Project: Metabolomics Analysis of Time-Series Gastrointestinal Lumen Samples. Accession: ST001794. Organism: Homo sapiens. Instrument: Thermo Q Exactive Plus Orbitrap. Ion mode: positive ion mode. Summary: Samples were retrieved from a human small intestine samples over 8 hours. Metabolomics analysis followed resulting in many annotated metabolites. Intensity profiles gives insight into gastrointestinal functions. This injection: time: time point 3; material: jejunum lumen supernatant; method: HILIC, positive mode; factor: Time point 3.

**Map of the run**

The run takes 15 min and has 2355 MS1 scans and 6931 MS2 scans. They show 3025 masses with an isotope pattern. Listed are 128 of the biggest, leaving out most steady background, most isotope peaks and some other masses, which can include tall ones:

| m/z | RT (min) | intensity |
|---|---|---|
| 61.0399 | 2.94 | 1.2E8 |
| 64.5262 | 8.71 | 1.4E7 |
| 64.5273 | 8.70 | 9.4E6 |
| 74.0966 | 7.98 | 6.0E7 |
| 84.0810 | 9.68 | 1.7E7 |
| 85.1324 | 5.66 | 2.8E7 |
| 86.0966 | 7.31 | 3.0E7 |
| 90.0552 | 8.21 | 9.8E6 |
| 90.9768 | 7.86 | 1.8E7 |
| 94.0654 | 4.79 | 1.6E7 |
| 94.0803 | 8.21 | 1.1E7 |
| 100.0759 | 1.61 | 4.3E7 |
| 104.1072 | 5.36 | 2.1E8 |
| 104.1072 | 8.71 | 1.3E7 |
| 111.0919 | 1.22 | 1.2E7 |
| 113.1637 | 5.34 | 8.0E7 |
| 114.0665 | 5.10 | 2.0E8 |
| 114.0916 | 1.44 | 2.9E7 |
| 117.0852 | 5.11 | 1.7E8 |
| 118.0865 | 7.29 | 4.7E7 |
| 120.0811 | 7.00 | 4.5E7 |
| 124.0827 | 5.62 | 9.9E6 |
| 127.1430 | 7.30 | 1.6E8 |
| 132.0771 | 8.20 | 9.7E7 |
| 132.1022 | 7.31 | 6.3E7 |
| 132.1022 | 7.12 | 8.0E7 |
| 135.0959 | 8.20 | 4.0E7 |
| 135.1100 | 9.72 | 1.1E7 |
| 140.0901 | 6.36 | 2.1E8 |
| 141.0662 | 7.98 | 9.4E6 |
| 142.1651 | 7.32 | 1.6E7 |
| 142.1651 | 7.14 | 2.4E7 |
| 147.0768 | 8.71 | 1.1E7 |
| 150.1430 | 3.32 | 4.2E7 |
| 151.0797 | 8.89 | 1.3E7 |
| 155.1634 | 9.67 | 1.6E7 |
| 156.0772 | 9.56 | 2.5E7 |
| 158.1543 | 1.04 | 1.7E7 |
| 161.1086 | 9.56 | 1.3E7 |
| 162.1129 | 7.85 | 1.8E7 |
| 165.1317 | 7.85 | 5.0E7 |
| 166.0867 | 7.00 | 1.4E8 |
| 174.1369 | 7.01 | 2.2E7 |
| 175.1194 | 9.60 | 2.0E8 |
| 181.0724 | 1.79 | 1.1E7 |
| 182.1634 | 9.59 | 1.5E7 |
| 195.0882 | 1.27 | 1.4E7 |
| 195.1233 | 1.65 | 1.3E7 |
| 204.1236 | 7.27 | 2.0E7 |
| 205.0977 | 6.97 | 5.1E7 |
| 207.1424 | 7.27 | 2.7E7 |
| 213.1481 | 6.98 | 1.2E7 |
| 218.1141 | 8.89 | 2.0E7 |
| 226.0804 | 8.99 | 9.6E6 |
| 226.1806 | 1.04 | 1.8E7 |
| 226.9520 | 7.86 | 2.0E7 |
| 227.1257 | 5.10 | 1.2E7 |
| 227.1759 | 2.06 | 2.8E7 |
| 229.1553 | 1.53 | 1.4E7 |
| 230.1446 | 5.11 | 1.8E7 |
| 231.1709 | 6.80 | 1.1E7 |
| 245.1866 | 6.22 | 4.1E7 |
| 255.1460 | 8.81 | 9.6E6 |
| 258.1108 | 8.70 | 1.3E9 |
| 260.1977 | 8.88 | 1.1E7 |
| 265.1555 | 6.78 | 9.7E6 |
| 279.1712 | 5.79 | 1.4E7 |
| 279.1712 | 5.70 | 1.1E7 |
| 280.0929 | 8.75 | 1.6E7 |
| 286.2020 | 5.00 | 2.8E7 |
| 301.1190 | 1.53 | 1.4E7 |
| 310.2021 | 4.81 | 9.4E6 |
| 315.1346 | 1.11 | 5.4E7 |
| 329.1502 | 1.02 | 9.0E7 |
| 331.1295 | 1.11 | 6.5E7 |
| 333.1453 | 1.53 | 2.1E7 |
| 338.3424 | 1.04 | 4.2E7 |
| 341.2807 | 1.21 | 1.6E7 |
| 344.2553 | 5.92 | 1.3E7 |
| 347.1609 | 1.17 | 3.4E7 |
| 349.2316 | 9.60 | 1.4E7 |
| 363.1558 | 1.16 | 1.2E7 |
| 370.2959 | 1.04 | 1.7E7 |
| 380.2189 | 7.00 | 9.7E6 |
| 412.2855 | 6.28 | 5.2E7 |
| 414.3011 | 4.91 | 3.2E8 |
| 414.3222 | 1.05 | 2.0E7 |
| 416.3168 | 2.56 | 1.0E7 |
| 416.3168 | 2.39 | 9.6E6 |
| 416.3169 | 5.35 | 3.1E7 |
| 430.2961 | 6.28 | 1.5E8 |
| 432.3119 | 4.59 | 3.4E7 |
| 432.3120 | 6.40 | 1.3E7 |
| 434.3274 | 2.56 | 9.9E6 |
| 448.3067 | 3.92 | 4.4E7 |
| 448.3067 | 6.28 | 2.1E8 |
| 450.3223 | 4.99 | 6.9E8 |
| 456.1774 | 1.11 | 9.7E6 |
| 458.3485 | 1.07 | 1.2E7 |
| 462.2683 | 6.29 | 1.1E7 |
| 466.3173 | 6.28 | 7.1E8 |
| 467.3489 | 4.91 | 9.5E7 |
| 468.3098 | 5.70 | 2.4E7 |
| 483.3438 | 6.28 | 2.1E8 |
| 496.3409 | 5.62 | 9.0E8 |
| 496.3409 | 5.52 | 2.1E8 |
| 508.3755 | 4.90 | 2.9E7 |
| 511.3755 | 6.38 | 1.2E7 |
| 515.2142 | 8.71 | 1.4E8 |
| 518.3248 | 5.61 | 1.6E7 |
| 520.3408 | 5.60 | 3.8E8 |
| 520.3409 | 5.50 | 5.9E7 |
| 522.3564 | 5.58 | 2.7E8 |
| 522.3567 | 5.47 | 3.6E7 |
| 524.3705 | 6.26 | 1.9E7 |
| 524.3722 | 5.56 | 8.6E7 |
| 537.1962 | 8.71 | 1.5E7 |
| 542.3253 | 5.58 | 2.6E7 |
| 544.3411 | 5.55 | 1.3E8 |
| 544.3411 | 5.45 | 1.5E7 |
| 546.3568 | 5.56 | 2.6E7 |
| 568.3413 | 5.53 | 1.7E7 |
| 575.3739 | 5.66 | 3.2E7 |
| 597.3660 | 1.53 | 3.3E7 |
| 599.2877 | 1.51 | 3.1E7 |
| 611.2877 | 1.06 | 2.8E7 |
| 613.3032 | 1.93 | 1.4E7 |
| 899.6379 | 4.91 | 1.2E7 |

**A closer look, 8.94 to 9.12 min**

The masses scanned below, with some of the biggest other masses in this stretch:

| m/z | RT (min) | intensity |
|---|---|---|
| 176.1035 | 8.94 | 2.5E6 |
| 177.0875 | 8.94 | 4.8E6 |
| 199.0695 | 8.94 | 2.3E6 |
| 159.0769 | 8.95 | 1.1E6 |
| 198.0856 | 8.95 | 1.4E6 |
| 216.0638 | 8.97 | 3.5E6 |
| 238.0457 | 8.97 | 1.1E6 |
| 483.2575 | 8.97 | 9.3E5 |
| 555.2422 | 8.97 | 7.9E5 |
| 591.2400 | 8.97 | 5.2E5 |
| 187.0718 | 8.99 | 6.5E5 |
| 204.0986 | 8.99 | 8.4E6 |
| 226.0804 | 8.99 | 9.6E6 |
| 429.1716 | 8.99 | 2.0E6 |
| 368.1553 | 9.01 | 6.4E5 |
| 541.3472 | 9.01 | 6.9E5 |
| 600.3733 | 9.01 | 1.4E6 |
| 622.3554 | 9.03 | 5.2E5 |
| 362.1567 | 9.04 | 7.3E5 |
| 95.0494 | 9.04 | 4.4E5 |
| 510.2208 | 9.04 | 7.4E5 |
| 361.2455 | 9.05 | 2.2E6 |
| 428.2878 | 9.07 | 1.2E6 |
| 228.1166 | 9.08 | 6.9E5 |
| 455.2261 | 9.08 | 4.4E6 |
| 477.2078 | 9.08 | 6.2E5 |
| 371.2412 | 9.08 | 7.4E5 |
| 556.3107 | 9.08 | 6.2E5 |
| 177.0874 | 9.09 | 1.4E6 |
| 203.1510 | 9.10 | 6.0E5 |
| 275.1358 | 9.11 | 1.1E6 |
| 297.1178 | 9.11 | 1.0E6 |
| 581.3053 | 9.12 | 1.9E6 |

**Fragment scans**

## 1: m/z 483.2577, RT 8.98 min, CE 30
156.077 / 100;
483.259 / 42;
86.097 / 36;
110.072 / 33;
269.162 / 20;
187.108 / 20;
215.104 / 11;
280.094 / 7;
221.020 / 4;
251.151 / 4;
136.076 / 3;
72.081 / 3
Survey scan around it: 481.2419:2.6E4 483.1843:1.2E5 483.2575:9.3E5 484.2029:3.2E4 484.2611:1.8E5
Likely formula C21H34N6O7 ([M+H]+, ion C21H35N6O7+). Estimated probability 0.98.
Fragment ions:
- 86.097 C5H12N+
- 110.072 C5H8N3+
- 156.077 C6H10N3O2+
- 187.108 C8H15N2O3+
- 221.020 C9H5N2O5+
- 269.162 C12H21N4O3+
- 280.094 C12H14N3O5+
- 483.259 C21H35N6O7+ (precursor)
Chance of each structure for C21H34N6O7 [M+H]+:
- CCC(C)C(NC(=O)C(CC(=O)O)NC(=O)C(N)C(C)C)C(=O)NC(Cc1cnc[nH]1)C(=O)O (in silico) (0.14)
- CC(C)CC(NC(=O)C(CC(=O)O)NC(=O)C(N)C(C)C)C(=O)NC(Cc1cnc[nH]1)C(=O)O (in silico) (0.03)
- other (0.83)

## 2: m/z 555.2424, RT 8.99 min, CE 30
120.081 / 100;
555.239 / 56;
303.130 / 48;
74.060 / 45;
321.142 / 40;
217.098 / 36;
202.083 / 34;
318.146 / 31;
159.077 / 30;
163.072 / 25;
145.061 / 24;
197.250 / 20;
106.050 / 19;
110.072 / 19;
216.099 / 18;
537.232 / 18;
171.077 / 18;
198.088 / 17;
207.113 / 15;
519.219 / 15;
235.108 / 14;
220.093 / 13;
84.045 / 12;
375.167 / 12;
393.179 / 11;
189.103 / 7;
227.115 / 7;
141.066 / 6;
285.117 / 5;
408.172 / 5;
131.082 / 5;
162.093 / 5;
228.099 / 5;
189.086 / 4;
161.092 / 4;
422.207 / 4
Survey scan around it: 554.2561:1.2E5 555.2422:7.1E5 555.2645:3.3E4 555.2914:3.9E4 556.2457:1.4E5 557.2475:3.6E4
Mass differences fit H2O to 537.232. Fragments with one fitting formula: 145.061 C5H9N2O3+, 141.066 C6H9N2O2+, 120.081 C8H10N+, 110.072 C5H8N3+, 106.050 C3H8NO3+, 84.045 C4H6NO+, 74.060 C3H8NO+. Formula: undetermined. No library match.

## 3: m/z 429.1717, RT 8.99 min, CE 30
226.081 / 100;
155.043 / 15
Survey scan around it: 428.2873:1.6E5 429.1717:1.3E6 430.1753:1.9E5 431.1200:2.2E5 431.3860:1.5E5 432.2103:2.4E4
Tentatively Asn-Ala, CC(NC(=O)C(N)CC(N)=O)C(=O)O or a related isomer (C7H13N3O4, [2M+Na]+). Another ion of the same compound would help confirm this. Estimated probability 0.61.
Fragment ions:
- 155.043 C4H8N2NaO3+
- 226.081 C7H13N3NaO4+

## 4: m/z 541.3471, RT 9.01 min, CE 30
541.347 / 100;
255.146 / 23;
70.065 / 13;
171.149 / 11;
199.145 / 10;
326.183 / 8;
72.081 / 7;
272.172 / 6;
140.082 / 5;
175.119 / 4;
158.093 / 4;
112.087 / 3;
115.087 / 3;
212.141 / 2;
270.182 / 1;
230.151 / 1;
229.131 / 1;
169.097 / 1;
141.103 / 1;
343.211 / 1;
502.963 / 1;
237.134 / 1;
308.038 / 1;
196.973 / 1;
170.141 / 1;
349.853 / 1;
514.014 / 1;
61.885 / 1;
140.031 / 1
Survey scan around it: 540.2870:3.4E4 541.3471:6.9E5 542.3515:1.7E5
Fragments with one fitting formula: 171.149 C9H19N2O+, 158.093 C6H12N3O2+, 140.082 C6H10N3O+, 115.087 C5H11N2O+, 112.087 C5H10N3+, 72.081 C4H10N+, 70.065 C4H8N+. Formula: undetermined. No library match.

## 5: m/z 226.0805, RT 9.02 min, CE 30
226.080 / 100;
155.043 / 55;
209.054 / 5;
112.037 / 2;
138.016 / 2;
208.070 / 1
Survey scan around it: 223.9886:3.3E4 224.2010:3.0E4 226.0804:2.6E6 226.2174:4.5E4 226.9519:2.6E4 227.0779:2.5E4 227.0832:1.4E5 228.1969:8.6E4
Appears at about the same time as scan 3, and the two masses fit one molecule, C7H13N3O4, as [2M+Na]+ there and [M+Na]+ here. The ion is then C7H13N3NaO4+.
Fragment ions:
- 112.037 C3H7NNaO2+
- 155.043 C4H8N2NaO3+ loss of C3H5NO
- 209.054 C7H10N2NaO4+ loss of NH3
- 226.080 C7H13N3NaO4+ (precursor)
Chance of each structure for C7H13N3O4 [M+Na]+:
- ala-asn, CC(N)C(=O)NC(CC(N)=O)C(=O)O (0.26)
- Asn-Ala, CC(NC(=O)C(N)CC(N)=O)C(=O)O (0.07)
- other (0.67)

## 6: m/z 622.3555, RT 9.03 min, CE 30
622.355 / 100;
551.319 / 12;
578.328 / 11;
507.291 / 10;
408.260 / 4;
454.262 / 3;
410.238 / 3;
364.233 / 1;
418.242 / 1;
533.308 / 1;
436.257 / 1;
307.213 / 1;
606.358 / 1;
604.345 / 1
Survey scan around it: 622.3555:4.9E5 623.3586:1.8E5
Likely formula C27H49N7O8 ([M+Na]+, ion C27H49N7NaO8+). Estimated probability 0.82. Class: Carboxylic acids and derivatives. Another ion of the same compound would help confirm this.
Fragment ions:
- 410.238 C17H33N5NaO5+
- 454.262 C16H36N7O8+
- 507.291 C22H40N6NaO6+
- 533.308 C24H42N6NaO6+ loss of C3H7NO2
- 578.328 C25H45N7NaO7+ loss of C2H4O
- 604.345 C27H47N7NaO7+ loss of H2O
- 622.355 C27H49N7NaO8+ (precursor)

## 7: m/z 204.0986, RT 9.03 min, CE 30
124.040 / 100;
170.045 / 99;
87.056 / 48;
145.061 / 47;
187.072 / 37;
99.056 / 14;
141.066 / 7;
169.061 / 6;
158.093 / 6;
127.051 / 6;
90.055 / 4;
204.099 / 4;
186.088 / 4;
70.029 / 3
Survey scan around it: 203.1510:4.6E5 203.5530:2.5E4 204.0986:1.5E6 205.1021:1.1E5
Comes out with scan 3, and together they fit one molecule, C7H13N3O4, as [2M+Na]+ there and [M+H]+ here. Tentatively Asn-Ala, CC(NC(=O)C(N)CC(N)=O)C(=O)O or a related isomer (C7H13N3O4, [M+H]+). Estimated probability 0.67. Class: Carboxylic acids and derivatives.
Fragment ions:
- 87.056 C3H7N2O+
- 90.055 C3H8NO2+
- 99.056 C4H7N2O+
- 124.040 C6H6NO2+
- 127.051 C5H7N2O2+ loss of C2H7NO2
- 141.066 C6H9N2O2+ loss of CH5NO2
- 145.061 C5H9N2O3+ loss of C2H5NO
- 158.093 C6H12N3O2+ loss of CH2O2
- 169.061 C7H9N2O3+ loss of H2O + NH3
- 187.072 C7H11N2O4+ loss of NH3
- 204.099 C7H14N3O4+ (precursor)

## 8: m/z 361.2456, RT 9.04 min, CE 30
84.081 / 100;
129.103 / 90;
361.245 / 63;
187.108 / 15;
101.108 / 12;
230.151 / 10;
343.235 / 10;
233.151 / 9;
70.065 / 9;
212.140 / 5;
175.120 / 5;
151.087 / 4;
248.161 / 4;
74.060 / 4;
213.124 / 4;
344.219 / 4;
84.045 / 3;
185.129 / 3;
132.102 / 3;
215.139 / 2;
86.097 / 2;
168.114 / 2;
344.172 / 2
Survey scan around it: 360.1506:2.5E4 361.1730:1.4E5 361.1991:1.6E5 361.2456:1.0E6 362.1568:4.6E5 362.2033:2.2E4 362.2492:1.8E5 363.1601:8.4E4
Likely formula C16H32N4O5 ([M+H]+, ion C16H33N4O5+). Estimated probability 0.96. Class: Polypeptides.
Fragment ions:
- 70.065 C4H8N+
- 74.060 C3H8NO+
- 84.081 C5H10N+
- 101.108 C5H13N2+
- 129.103 C6H13N2O+
- 151.087 C8H11N2O+
- 175.120 C6H15N4O2+
- 187.108 C8H15N2O3+
- 212.140 C10H18N3O2+
- 230.151 C10H20N3O3+
- 233.151 C10H21N2O4+
- 248.161 C10H22N3O4+
- 343.235 C16H31N4O4+ loss of H2O
- 361.245 C16H33N4O5+ (precursor)
Chance of each structure for C16H32N4O5 [M+H]+:
- Thr-Lys-Leu, CC(C)CC(NC(=O)C(CCCCN)NC(=O)C(N)C(C)O)C(=O)O (0.27)
- Thr-Lys-Ile, CCC(C)C(NC(=O)C(CCCCN)NC(=O)C(N)C(C)O)C(=O)O (0.05)
- other (0.68)

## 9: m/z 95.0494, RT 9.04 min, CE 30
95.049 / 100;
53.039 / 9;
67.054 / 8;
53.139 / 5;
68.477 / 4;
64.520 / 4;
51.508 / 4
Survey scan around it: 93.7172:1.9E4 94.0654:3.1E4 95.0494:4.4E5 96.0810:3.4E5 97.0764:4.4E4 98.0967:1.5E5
Tentatively Phenol, Oc1ccccc1 (C6H6O, [M+H]+). Estimated probability 0.70.
Fragment ions:
- 53.039 C4H5+ loss of C2H2O
- 67.054 C5H7+ loss of CO
- 95.049 C6H7O+ (precursor)
Chance of each structure for C6H6O [M+H]+:
- Phenol, Oc1ccccc1 (0.70)
- bicyclo[2.2.0]hex-5-en-2-one, O=C1CC2C=CC12 (0.04)
- other (0.26)

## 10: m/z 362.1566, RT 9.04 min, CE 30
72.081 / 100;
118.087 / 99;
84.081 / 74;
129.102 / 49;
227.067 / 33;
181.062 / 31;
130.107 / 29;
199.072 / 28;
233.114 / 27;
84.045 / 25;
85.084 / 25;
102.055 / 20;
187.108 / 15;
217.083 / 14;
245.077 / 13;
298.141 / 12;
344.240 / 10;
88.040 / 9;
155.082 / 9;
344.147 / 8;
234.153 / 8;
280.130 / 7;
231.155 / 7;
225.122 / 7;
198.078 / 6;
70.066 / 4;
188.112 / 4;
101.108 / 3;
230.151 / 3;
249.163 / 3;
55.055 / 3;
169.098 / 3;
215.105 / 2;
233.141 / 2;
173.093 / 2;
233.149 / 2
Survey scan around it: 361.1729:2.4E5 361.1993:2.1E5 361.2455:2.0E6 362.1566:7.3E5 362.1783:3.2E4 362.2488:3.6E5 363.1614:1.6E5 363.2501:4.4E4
Likely formula C14H23N3O8 ([M+H]+, ion C14H24N3O8+). Estimated probability 0.77.
Fragment ions:
- 72.081 C4H10N+
- 84.045 C4H6NO+
- 84.081 C5H10N+
- 88.040 C3H6NO2+
- 102.055 C4H8NO2+
- 118.087 C5H12NO2+
- 129.102 C6H13N2O+
- 155.082 C7H11N2O2+
- 181.062 C8H9N2O3+
- 187.108 C8H15N2O3+
- 199.072 C8H11N2O4+
- 217.083 C8H13N2O5+
- 227.067 C9H11N2O5+
- 233.114 C9H17N2O5+
- 245.077 C9H13N2O6+
- 280.130 C13H18N3O4+
- 298.141 C13H20N3O5+ loss of CH2O2 + H2O
Chance of each structure for C14H23N3O8 [M+H]+:
- Asp-Glu-Val, CC(C)C(NC(=O)C(CCC(=O)O)NC(=O)C(N)CC(=O)O)C(=O)O (0.22)
- Glu-Asp-Val, CC(C)C(NC(=O)C(CC(=O)O)NC(=O)C(N)CCC(=O)O)C(=O)O (0.13)
- Val-Asp-Glu, CC(C)C(N)C(=O)NC(CC(=O)O)C(=O)NC(CCC(=O)O)C(=O)O (0.04)
- other (0.61)

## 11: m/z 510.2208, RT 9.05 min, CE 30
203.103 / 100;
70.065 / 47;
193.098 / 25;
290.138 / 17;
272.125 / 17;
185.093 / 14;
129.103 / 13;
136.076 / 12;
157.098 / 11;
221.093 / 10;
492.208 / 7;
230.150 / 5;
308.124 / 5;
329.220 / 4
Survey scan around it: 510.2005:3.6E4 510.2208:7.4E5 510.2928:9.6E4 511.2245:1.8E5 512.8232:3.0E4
Likely formula C22H31N5O9 ([M+H]+, ion C22H32N5O9+). Estimated probability 1.00. Class: Polypeptides.
Fragment ions:
- 70.065 C4H8N+
- 129.103 C6H13N2O+
- 136.076 C8H10NO+
- 157.098 C7H13N2O2+
- 185.093 C8H13N2O3+
- 193.098 C10H13N2O2+
- 203.103 C8H15N2O4+
- 221.093 C11H13N2O3+
- 230.150 C10H20N3O3+
- 272.125 C11H18N3O5+
- 308.124 C14H18N3O5+
Chance of each structure for C22H31N5O9 [M+H]+:
- NCC(=O)NC(Cc1ccc(O)cc1)C(=O)NC(CO)C(=O)N1CCCC1C(=O)NC(CO)C(=O)O (in silico) (0.21)
- other (0.79)

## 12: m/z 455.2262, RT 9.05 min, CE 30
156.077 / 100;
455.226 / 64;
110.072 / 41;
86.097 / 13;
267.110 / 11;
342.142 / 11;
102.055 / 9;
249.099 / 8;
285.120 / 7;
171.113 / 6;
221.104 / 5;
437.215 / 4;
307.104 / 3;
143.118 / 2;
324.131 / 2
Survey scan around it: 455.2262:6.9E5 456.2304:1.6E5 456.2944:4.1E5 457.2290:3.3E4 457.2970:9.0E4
Likely formula C19H30N6O7 ([M+H]+, ion C19H31N6O7+). Estimated probability 0.99. Class: Polypeptides.
Fragment ions:
- 86.097 C5H12N+
- 102.055 C4H8NO2+
- 110.072 C5H8N3+
- 156.077 C6H10N3O2+
- 171.113 C8H15N2O2+
- 221.104 C10H13N4O2+
- 249.099 C11H13N4O3+
- 267.110 C11H15N4O4+
- 285.120 C11H17N4O5+
- 342.142 C13H20N5O6+
- 437.215 C19H29N6O6+ loss of H2O
- 455.226 C19H31N6O7+ (precursor)

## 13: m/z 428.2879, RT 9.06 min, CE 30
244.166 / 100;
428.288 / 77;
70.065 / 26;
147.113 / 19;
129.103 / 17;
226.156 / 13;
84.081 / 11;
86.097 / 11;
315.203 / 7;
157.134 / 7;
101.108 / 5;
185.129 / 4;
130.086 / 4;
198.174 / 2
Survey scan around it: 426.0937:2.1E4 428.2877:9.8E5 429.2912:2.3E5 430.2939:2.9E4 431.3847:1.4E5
Likely formula C20H37N5O5 ([M+H]+, ion C20H38N5O5+). Estimated probability 0.99.
Fragment ions:
- 70.065 C4H8N+
- 84.081 C5H10N+
- 86.097 C5H12N+
- 101.108 C5H13N2+
- 129.103 C6H13N2O+
- 147.113 C6H15N2O2+
- 157.134 C8H17N2O+
- 226.156 C11H20N3O2+
- 244.166 C11H22N3O3+
- 315.203 C14H27N4O4+
- 428.288 C20H38N5O5+ (precursor)
Chance of each structure for C20H37N5O5 [M+H]+:
- CC(C)CC(NC(=O)C(C)N)C(=O)N1CCCC1C(=O)NC(CCCCN)C(=O)O (in silico) (0.04)
- CCC(C)C(NC(=O)C(C)N)C(=O)N1CCCC1C(=O)NC(CCCCN)C(=O)O (in silico) (0.04)
- CC(C)CC(N)C(=O)NC(C)C(=O)N1CCCC1C(=O)NC(CCCCN)C(=O)O (in silico) (0.03)
- other (0.89)

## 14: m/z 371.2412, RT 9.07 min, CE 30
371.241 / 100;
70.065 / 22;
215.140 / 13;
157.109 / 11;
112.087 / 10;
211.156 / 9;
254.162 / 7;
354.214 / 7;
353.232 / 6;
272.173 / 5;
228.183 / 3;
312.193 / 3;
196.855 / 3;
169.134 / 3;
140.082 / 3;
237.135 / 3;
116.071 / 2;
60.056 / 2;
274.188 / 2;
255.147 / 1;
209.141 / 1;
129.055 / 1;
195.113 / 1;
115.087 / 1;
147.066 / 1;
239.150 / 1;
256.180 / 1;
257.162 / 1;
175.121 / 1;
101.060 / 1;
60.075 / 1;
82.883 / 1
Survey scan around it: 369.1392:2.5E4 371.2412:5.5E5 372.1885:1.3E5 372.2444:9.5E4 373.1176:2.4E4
Likely formula C16H30N6O4 ([M+H]+, ion C16H31N6O4+). Estimated probability 0.96.
Fragment ions:
- 70.065 C4H8N+
- 112.087 C5H10N3+
- 115.087 C5H11N2O+
- 116.071 C5H10NO2+
- 129.055 C6H9O3+
- 140.082 C6H10N3O+
- 147.066 C6H11O4+
- 157.109 C6H13N4O+
- 169.134 C9H17N2O+
- 195.113 C10H15N2O2+
- 209.141 C10H17N4O+
- 211.156 C10H19N4O+
- 215.140 C10H19N2O3+
- 228.183 C10H22N5O+
- 237.135 C11H17N4O2+
- 239.150 C11H19N4O2+
- 254.162 C11H20N5O2+
- 255.147 C11H19N4O3+
- 257.162 C11H21N4O3+
- 274.188 C11H24N5O3+ loss of C5H7NO
- 312.193 C15H26N3O4+ loss of CH5N3
- 354.214 C16H28N5O4+ loss of NH3
- 371.241 C16H31N6O4+ (precursor)
Chance of each structure for C16H30N6O4 [M+H]+:
- Arg-Pro-Val, CC(C)C(NC(=O)C1CCCN1C(=O)C(N)CCCN=C(N)N)C(=O)O (0.47)
- other (0.53)

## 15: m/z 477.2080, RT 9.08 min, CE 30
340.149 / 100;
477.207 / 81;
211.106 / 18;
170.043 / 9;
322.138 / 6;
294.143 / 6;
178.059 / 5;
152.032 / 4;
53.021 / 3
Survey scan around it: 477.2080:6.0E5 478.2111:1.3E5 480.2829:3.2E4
Comes out with scan 12, and together they fit one molecule, C19H30N6O7, as [M+H]+ there and [M+Na]+ here. That would make the ion C19H30N6NaO7+.
Fragment ions:
- 152.032 C5H7NNaO3+
- 170.043 C5H9NNaO4+
- 178.059 C6H9N3NaO2+
- 211.106 C8H16N2NaO3+
- 294.143 C12H21N3NaO4+
- 322.138 C13H21N3NaO5+
- 340.149 C13H23N3NaO6+
- 477.207 C19H30N6NaO7+ (precursor)

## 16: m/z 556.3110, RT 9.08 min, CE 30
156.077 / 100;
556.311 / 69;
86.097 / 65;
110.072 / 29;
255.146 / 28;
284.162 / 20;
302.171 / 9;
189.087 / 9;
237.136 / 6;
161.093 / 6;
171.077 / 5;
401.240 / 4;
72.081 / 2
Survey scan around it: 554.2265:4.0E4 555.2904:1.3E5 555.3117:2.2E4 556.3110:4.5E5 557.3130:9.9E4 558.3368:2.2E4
Fragments with one fitting formula: 161.093 C6H13N2O3+, 156.077 C6H10N3O2+, 110.072 C5H8N3+, 86.097 C5H12N+. Formula: undetermined. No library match.

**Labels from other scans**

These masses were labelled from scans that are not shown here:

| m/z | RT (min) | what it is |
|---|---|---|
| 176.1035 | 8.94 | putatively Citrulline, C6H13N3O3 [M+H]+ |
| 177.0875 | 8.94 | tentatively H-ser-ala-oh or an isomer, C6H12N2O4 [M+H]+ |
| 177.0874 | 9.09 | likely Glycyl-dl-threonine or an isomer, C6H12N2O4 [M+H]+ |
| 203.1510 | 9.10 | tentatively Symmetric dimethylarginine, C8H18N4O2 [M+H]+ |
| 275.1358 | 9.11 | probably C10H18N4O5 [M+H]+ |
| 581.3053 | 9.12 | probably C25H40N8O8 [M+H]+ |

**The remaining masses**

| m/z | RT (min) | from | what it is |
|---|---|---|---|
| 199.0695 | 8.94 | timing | probably [M+Na]+ of the molecule that gives 177.0875 (tentatively H-ser-ala-oh or an isomer) |
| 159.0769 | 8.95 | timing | probably [M+H-NH3]+ of the molecule that gives 176.1035 (putatively Citrulline) |
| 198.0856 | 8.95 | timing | probably [M+Na]+ of the molecule that gives 176.1035 (putatively Citrulline) |
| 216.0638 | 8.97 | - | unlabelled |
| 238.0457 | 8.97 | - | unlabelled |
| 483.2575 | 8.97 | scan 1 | probably C21H34N6O7 [M+H]+ |
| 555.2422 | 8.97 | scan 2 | unlabelled |
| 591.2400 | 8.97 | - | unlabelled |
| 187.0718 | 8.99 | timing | probably [M+H-NH3]+ of the molecule that gives 204.0986 (tentatively Asn-Ala or an isomer) |
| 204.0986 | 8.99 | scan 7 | tentatively Asn-Ala or an isomer, C7H13N3O4 [M+H]+ |
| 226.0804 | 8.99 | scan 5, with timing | probably [M+Na]+ of the molecule that gives 204.0986 (tentatively Asn-Ala or an isomer) |
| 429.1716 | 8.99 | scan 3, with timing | probably [2M+Na]+ of the molecule that gives 204.0986 (tentatively Asn-Ala or an isomer) |
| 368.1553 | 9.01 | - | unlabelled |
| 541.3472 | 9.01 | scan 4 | unlabelled |
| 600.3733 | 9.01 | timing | probably [M+H]+ of the molecule that gives 622.3554 (C27H49N7O8) |
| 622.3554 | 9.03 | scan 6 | probably C27H49N7O8 [M+Na]+ |
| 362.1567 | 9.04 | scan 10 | probably C14H23N3O8 [M+H]+ |
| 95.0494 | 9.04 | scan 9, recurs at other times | tentatively Phenol, C6H6O [M+H]+ (perhaps background, or a peak's tail) |
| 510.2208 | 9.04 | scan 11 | probably C22H31N5O9 [M+H]+ |
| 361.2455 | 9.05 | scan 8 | probably C16H32N4O5 [M+H]+ |
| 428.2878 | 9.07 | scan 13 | probably C20H37N5O5 [M+H]+ |
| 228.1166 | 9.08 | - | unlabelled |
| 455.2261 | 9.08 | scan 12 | probably C19H30N6O7 [M+H]+ |
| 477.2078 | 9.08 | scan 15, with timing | probably [M+Na]+ of the molecule that gives 455.2261 (C19H30N6O7) |
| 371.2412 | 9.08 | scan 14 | probably C16H30N6O4 [M+H]+ |
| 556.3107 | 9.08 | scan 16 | unlabelled |
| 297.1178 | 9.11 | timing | probably [M+Na]+ of the molecule that gives 275.1358 (C10H18N4O5) |

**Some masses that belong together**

- At 8.94 min, 3 masses probably come from one molecule, putatively Citrulline (C6H13N3O3): 176.1035 [M+H]+, 198.0856 [M+Na]+ and 159.0769 [M+H-NH3]+.
- At 8.94 min, 2 masses probably come from one molecule, tentatively H-ser-ala-oh or an isomer (C6H12N2O4): 177.0875 [M+H]+ and 199.0695 [M+Na]+.
- At 8.99 min, 4 masses probably come from one molecule, tentatively Asn-Ala or an isomer (C7H13N3O4): 204.0986 [M+H]+, 226.0804 [M+Na]+, 429.1716 [2M+Na]+ and 187.0718 [M+H-NH3]+.
- At 9.03 min, 2 masses probably come from one molecule, C27H49N7O8: 622.3554 [M+Na]+ and 600.3733 [M+H]+.
- At 9.08 min, 2 masses probably come from one molecule, C19H30N6O7: 455.2261 [M+H]+ and 477.2078 [M+Na]+.
- At 9.11 min, 2 masses probably come from one molecule, C10H18N4O5: 275.1358 [M+H]+ and 297.1178 [M+Na]+.